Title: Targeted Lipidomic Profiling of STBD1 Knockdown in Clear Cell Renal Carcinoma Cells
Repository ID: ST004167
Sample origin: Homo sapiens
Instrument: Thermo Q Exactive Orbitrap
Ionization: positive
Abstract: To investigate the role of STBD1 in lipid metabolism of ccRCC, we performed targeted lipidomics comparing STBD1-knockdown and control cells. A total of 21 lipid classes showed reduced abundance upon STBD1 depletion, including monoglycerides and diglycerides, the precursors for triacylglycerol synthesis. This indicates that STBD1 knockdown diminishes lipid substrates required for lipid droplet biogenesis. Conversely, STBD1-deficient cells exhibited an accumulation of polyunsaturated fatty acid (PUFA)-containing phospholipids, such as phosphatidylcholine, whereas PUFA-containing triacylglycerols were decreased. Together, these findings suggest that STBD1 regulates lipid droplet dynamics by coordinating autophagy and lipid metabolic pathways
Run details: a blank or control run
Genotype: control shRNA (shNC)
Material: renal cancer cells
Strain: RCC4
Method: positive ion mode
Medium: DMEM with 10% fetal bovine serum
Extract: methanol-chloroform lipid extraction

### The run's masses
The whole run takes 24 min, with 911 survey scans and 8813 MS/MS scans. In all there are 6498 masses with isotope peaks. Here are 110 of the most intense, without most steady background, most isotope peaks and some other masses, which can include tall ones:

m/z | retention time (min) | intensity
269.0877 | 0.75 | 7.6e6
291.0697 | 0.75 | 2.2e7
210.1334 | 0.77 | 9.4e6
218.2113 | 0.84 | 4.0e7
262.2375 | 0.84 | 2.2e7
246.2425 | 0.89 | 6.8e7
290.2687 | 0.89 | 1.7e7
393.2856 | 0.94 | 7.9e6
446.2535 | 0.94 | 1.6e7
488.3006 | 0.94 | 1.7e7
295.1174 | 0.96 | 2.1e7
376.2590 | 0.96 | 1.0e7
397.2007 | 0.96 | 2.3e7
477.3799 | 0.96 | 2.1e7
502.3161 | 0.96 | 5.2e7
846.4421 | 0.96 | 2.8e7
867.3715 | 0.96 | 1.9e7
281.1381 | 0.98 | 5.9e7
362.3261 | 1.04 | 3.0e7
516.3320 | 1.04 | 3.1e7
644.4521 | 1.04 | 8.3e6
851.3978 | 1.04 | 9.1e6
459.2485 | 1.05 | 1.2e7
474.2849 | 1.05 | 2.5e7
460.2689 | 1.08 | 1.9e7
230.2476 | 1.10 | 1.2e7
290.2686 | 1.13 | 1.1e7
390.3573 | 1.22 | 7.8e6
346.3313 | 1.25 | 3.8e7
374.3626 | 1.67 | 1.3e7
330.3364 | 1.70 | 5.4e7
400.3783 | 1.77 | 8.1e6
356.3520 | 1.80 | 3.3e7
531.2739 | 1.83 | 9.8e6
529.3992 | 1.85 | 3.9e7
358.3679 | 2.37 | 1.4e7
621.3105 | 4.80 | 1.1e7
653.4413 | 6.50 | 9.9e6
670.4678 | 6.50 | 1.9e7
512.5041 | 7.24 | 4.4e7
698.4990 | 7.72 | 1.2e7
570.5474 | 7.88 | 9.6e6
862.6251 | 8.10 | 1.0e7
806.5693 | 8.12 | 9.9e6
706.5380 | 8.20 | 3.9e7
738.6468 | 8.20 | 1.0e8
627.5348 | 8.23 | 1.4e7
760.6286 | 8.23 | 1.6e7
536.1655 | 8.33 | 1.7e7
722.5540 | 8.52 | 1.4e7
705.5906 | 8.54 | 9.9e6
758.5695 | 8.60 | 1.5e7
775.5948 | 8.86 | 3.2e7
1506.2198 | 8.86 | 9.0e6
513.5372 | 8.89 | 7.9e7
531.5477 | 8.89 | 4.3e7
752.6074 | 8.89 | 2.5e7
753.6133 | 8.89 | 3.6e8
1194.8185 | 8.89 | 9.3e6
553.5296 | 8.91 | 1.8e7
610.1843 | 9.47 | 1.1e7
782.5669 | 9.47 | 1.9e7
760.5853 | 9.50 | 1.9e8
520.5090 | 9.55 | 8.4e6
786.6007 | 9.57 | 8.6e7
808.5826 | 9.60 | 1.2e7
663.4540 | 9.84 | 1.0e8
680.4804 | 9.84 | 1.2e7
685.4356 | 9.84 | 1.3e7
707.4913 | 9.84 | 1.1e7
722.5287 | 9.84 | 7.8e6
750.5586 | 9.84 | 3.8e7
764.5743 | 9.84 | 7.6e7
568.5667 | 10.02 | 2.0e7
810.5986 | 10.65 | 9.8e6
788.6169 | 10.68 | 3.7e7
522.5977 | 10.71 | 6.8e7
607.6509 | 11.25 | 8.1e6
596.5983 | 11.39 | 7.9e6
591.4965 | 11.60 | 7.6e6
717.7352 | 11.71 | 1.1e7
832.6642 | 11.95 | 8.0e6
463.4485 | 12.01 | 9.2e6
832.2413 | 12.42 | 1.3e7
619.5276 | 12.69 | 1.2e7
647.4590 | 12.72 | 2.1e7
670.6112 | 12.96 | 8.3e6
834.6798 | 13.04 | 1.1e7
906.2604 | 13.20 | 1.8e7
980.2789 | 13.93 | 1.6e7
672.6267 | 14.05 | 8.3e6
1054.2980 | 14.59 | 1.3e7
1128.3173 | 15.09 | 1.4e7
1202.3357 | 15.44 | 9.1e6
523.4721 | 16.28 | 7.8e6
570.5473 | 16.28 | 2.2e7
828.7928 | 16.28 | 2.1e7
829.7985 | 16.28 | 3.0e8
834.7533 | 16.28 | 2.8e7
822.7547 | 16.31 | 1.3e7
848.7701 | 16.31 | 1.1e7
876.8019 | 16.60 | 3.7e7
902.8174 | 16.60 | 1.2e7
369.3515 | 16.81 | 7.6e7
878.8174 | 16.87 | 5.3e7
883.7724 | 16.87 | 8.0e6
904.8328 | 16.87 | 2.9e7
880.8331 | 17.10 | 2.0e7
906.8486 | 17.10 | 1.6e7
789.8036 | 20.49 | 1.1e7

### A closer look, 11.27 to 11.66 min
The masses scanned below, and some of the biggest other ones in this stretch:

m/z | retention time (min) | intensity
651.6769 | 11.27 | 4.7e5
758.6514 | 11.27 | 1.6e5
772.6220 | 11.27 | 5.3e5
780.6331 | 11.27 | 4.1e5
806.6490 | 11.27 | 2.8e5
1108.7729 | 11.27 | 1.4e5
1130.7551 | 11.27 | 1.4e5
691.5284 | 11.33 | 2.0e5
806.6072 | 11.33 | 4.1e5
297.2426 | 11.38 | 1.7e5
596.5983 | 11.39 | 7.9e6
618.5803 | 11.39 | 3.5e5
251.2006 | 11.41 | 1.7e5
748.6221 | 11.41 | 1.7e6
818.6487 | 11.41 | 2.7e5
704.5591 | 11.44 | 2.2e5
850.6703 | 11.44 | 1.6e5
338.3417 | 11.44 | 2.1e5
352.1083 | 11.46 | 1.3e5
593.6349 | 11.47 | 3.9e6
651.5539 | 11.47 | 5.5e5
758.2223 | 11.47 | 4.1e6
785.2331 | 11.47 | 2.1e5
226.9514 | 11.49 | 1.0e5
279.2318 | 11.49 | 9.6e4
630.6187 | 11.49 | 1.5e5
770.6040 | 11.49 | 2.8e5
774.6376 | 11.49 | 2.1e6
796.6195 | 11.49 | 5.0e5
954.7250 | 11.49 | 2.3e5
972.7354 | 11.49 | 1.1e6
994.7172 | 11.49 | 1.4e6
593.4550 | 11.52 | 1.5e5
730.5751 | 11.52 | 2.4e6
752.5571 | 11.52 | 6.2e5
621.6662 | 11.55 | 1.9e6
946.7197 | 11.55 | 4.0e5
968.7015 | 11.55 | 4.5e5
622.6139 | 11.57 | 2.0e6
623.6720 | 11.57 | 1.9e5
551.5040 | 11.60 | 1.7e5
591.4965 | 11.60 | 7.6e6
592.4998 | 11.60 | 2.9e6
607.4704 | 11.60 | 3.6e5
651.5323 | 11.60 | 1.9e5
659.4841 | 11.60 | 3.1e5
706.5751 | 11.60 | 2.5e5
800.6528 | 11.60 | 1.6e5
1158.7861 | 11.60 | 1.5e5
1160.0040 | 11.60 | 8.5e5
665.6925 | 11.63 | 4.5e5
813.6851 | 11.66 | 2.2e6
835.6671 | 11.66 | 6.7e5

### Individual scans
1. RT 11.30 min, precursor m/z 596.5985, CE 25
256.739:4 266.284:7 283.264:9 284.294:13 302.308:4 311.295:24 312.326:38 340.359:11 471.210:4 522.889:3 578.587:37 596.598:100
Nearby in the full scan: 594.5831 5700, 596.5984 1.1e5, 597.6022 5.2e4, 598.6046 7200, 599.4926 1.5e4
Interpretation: Composition C38H78NO3+; not identified further. A better scan would help confirm this.

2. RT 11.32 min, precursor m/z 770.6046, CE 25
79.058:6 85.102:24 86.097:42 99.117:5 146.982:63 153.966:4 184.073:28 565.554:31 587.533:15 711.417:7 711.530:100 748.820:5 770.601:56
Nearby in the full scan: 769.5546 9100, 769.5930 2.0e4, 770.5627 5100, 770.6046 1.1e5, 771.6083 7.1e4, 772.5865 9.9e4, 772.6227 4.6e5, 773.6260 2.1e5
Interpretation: By mass alone: 99.117 C7H15+, 86.097 C5H12N+, 85.102 C6H13+. Formula: undetermined. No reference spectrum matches.

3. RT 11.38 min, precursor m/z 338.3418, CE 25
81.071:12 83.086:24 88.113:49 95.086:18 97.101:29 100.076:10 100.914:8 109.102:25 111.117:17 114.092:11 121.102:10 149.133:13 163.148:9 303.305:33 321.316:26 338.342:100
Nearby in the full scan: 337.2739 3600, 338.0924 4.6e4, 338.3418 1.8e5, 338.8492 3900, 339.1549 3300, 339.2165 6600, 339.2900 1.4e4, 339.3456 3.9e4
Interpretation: Precursor loses NH3 to 321.316. By mass alone: 121.102 C9H13+, 114.092 C6H12NO+, 111.117 C8H15+, 109.102 C8H13+, 100.076 C5H10NO+, 97.101 C7H13+, 95.086 C7H11+, 88.113 C5H14N+, 83.086 C6H11+, 81.071 C6H9+. Formula: undetermined. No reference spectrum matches.

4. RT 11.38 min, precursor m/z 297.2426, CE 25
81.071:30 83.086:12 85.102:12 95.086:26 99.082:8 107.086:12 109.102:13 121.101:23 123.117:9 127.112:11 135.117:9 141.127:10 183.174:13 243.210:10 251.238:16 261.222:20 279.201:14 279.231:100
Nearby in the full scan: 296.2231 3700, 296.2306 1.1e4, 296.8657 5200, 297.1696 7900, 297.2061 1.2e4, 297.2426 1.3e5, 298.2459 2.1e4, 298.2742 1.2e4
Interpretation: Composition C18H33O3+; not identified further. (p = 1.00).
Peak formulas, by exact mass: 81.071 C6H9+ | 83.086 C6H11+ | 85.102 C6H13+ | 95.086 C7H11+ | 107.086 C8H11+ | 109.102 C8H13+ | 121.101 C9H13+ | 123.117 C9H15+ | 127.112 C8H15O+ | 135.117 C10H15+ | 141.127 C9H17O+ | 251.238 C17H31O+ (loss of CH2O2) | 261.222 C18H29O+ (loss of 2 H2O)

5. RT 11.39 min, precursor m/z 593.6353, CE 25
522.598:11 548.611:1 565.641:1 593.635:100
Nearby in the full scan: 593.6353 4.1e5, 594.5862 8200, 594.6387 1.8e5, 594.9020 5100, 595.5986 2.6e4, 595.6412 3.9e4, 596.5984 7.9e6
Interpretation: Best ion formula, uncertain: C39H81N2O+.

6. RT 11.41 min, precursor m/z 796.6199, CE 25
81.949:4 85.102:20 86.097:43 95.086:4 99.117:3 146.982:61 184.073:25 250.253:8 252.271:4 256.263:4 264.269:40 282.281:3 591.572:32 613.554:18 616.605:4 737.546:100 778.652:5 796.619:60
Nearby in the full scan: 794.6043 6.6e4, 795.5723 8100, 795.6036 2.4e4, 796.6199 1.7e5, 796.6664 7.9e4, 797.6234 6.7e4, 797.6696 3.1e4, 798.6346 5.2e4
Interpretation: Best ion formula, uncertain: C44H88NNaO7P+. (p = 0.76). Class: Glycerophospholipids.
Peak formulas, by exact mass: 85.102 C6H13+ | 86.097 C5H12N+ | 146.982 C2H5NaO4P+ | 250.253 C17H32N+ | 264.269 C18H34N+ | 591.572 C37H76NaO3+ | 796.619 precursor

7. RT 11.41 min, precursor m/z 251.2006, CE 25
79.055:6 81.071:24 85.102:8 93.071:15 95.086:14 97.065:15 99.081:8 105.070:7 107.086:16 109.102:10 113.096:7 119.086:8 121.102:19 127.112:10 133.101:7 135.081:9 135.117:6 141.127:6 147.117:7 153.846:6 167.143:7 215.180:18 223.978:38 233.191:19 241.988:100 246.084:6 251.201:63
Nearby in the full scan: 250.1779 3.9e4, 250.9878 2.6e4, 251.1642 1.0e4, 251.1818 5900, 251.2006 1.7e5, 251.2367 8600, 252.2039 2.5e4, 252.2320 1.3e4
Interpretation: Composition C16H27O2+; not identified further. (p = 0.91).
Peak formulas, by exact mass: 79.055 C6H7+ | 81.071 C6H9+ | 85.102 C6H13+ | 93.071 C7H9+ | 95.086 C7H11+ | 97.065 C6H9O+ | 99.081 C6H11O+ | 105.070 C8H9+ | 107.086 C8H11+ | 109.102 C8H13+ | 113.096 C7H13O+ | 119.086 C9H11+ | 121.102 C9H13+ | 127.112 C8H15O+ | 133.101 C10H13+ | 135.081 C9H11O+ | 135.117 C10H15+ | 147.117 C11H15+ | 167.143 C11H19O+ (loss of C5H8O) | 215.180 C16H23+ (loss of 2 H2O) | 233.191 C16H25O+ (loss of H2O) | 251.201 precursor

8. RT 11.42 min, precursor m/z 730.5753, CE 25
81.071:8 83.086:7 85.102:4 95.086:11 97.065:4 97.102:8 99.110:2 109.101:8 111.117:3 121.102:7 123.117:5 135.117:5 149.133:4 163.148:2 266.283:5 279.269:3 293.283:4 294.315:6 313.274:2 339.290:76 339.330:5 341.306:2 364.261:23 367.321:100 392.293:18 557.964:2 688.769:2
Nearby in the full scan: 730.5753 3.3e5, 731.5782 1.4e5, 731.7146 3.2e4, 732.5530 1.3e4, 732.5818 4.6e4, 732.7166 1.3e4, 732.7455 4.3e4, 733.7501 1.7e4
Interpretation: Composition C41H81NO7P+; not identified further.

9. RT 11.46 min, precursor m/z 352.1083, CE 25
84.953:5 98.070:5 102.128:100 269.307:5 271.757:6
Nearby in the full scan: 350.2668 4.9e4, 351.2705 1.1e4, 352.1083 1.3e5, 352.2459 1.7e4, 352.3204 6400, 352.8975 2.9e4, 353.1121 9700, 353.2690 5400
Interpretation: By mass alone: 102.128 C6H16N+. Tentative formulas, best first: C9H22NO13+, score 0.26. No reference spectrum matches.

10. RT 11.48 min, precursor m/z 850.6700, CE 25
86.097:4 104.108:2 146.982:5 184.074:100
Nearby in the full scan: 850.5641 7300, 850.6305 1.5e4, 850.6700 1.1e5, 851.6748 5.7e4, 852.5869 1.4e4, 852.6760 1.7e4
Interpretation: Probably PC O-42:5, C50H92NO7P, as [M+H]+. (p = 0.87).
Peak formulas, by exact mass: 86.097 C5H12N+ | 184.074 C5H15NO4P+

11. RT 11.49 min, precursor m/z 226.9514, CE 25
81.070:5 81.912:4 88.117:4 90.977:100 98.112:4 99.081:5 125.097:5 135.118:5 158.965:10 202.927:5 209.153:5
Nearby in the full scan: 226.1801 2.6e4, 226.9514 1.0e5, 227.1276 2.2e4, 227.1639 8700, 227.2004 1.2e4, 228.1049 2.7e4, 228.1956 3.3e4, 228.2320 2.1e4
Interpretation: Likely salt cluster ion. (p = 0.97)

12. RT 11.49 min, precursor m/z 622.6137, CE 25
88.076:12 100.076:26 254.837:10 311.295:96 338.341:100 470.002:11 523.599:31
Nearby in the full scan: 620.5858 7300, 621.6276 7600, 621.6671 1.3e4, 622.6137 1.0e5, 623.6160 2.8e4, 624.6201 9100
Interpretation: Best ion formula, uncertain: C40H80NO3+. A better scan would help confirm this.

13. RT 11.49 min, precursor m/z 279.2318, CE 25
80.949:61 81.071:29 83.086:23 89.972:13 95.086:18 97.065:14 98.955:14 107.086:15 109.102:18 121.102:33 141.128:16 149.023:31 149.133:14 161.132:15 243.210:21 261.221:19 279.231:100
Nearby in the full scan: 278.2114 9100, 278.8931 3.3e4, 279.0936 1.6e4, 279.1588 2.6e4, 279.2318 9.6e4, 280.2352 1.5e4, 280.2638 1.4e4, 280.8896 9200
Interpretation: By mass alone: 149.133 C11H17+, 141.128 C9H17O+, 121.102 C9H13+, 109.102 C8H13+, 107.086 C8H11+, 97.065 C6H9O+, 95.086 C7H11+, 83.086 C6H11+, 81.071 C6H9+. Formula: undetermined. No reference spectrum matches.

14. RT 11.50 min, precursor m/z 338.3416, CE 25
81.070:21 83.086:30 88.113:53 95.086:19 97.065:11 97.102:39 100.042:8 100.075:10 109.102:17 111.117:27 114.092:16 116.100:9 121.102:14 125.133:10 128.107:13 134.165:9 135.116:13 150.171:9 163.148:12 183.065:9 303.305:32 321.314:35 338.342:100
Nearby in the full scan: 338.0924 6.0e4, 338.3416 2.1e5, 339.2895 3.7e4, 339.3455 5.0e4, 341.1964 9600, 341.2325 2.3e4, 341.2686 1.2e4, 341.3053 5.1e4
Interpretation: Probably FA 22:1 amide, C22H43NO, as [M+H]+. (p = 0.81).
Peak formulas, by exact mass: 81.070 C6H9+ | 83.086 C6H11+ | 88.113 C5H14N+ | 95.086 C7H11+ | 97.065 C6H9O+ | 97.102 C7H13+ | 100.075 C5H10NO+ | 109.102 C8H13+ | 111.117 C8H15+ | 114.092 C6H12NO+ | 121.102 C9H13+ | 125.133 C9H17+ | 128.107 C7H14NO+ | 163.148 C12H19+ | 303.305 C22H39+ (loss of H2O + NH3) | 338.342 precursor

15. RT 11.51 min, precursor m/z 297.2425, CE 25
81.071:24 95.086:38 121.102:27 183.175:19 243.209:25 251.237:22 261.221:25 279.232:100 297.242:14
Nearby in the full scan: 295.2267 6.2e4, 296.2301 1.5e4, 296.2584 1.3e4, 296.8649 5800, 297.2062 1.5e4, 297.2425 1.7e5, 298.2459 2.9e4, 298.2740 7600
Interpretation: Composition C18H33O3+; not identified further. A better scan would help confirm this.

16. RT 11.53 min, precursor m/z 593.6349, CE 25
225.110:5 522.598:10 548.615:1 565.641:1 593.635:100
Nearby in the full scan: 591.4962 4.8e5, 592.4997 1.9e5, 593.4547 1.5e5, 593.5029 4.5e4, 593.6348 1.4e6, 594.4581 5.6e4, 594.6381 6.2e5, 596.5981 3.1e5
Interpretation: Best ion formula, uncertain: C39H81N2O+.

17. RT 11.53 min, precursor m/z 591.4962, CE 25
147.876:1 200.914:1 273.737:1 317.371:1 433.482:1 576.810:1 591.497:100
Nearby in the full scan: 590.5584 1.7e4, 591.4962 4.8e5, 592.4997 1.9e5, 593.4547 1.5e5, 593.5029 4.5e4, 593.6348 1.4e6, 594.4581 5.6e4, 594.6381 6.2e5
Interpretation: Best ion formula, uncertain: C35H68NaO5+. A better scan would help confirm this.

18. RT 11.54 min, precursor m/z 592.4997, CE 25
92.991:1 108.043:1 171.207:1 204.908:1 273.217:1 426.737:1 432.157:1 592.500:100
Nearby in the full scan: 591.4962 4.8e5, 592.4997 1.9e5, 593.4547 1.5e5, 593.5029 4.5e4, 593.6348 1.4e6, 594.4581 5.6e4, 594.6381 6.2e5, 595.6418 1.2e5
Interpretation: Best ion formula, uncertain: C35H68NaO5+. What was isolated is the M+1 isotope of that ion.

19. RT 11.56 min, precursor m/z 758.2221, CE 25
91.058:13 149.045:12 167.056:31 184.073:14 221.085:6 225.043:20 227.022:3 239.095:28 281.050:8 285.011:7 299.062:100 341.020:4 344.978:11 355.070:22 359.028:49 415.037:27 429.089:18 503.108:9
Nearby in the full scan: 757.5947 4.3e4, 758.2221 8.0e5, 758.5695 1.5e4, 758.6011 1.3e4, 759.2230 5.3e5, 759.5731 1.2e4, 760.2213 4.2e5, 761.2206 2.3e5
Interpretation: Likely siloxane background ion. (p = 0.95)

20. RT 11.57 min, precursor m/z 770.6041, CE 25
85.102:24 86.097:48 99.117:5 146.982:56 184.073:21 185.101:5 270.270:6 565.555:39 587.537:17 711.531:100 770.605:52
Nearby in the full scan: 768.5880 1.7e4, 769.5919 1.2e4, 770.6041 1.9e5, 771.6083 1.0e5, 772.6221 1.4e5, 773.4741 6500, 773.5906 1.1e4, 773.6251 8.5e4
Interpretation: Composition C42H86NNaO7P+; not identified further. This ion alone may not settle the call.

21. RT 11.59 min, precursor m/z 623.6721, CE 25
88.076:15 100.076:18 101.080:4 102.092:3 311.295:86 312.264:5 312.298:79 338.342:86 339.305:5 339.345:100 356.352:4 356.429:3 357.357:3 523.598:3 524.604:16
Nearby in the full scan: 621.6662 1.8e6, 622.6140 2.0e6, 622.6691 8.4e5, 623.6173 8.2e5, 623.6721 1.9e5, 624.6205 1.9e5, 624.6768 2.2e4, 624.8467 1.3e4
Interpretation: By mass alone: 100.076 C5H10NO+, 88.076 C4H10NO+. Formula: undetermined. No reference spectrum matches. The spectrum may be mixed.

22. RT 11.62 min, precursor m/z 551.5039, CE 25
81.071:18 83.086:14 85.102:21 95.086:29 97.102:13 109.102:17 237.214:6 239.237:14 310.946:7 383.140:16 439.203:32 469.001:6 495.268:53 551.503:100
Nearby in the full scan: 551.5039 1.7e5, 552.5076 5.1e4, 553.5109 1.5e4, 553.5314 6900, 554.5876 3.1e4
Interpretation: Best ion formula, uncertain: C35H67O4+.

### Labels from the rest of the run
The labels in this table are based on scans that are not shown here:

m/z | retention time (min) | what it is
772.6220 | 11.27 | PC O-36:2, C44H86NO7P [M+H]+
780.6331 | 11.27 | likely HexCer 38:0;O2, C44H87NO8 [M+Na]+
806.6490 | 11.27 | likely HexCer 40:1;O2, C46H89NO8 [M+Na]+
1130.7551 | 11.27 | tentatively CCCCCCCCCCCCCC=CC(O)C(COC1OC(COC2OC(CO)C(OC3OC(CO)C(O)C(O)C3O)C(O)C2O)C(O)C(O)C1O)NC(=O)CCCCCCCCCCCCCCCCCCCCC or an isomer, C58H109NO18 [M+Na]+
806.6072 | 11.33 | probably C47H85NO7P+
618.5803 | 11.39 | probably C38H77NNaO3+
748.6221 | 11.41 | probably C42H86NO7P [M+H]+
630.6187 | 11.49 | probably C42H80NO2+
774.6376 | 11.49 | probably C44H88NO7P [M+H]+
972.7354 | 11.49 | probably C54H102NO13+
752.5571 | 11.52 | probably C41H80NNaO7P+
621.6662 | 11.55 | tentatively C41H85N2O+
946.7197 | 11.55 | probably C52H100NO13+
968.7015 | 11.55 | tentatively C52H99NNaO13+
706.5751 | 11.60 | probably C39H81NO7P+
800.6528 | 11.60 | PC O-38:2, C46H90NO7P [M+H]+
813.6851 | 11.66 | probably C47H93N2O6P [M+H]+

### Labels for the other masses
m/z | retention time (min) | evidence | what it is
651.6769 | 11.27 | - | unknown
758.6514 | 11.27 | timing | probably [M+H]+ of the molecule that gives 780.6331 (likely HexCer 38:0;O2)
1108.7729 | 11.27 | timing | probably [M+H]+ of the molecule that gives 1130.7551 (C58H109NO18)
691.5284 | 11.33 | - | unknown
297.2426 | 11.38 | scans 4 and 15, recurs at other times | C18H33O3+ (perhaps background, or a peak's tail)
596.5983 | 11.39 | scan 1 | probably C38H78NO3+
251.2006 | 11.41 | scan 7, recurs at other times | C16H27O2+ (perhaps background, or a peak's tail)
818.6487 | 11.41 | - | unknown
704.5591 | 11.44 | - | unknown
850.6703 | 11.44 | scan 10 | likely PC O-42:5, C50H92NO7P [M+H]+
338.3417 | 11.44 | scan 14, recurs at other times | likely FA 22:1 amide, C22H43NO [M+H]+, usually a lab contaminant (perhaps background, or a peak's tail)
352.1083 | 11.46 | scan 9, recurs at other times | unknown (perhaps background, or a peak's tail)
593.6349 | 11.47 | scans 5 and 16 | tentatively C39H81N2O+
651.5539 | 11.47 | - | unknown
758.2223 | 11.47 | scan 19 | probably a siloxane background ion
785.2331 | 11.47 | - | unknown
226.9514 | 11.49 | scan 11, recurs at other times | probably a salt cluster ion (perhaps background, or a peak's tail)
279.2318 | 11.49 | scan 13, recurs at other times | unknown (perhaps background, or a peak's tail)
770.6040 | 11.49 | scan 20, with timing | probably [M+Na]+ of the molecule that gives 748.6221 (C42H86NO7P)
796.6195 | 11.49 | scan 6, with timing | probably [M+Na]+ of the molecule that gives 774.6376 (C44H88NO7P)
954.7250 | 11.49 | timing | probably [M+H-H2O]+ of the molecule that gives 972.7354 (C54H101NO13)
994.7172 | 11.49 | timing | probably [M+Na]+ of the molecule that gives 972.7354 (C54H101NO13)
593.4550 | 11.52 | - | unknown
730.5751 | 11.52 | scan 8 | probably C41H81NO7P+
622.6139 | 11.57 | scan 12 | tentatively C40H80NO3+
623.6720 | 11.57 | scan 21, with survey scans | probably an isotope peak of 621.6662
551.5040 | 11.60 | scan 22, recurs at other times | tentatively C35H67O4+ (perhaps background, or a peak's tail)
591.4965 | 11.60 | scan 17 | tentatively C35H68NaO5+, which with 607.4704 and 1160.0040 fits [M+Na]+ of C35H68O5
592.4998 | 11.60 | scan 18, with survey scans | probably an isotope peak of 591.4965
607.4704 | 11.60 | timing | probably [M+K]+ of the molecule that gives 591.4965 (tentatively C35H68O5)
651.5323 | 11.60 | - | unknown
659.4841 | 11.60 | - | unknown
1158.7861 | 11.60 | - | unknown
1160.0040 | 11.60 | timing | probably [2M+Na]+ of the molecule that gives 591.4965 (tentatively C35H68O5)
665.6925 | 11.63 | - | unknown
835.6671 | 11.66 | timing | probably [M+Na]+ of the molecule that gives 813.6851 (C47H93N2O6P)

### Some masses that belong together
- At 11.27 min, 2 masses probably come from one molecule, likely HexCer 38:0;O2 (C44H87NO8): 780.6331 [M+Na]+ and 758.6514 [M+H]+.
- At 11.27 min, 2 masses probably come from one molecule, tentatively CCCCCCCCCCCCCC=CC(O)C(COC1OC(COC2OC(CO)C(OC3OC(CO)C(O)C(O)C3O)C(O)C2O)C(O)C(O)C1O)NC(=O)CCCCCCCCCCCCCCCCCCCCC or an isomer (C58H109NO18): 1130.7551 [M+Na]+ and 1108.7729 [M+H]+.
- At 11.41 min, 2 masses probably come from one molecule, C42H86NO7P: 748.6221 [M+H]+ and 770.6040 [M+Na]+.
- At 11.49 min, 2 masses probably come from one molecule, C44H88NO7P: 774.6376 [M+H]+ and 796.6195 [M+Na]+.
- At 11.49 min, 3 masses probably come from one molecule, C54H101NO13: 972.7354 [M+H]+, 994.7172 [M+Na]+ and 954.7250 [M+H-H2O]+.
- At 11.60 min, 3 masses probably come from one molecule, C35H68O5: 591.4965 [M+Na]+, 607.4704 [M+K]+ and 1160.0040 [2M+Na]+.
- At 11.66 min, 2 masses probably come from one molecule, C47H93N2O6P: 813.6851 [M+H]+ and 835.6671 [M+Na]+.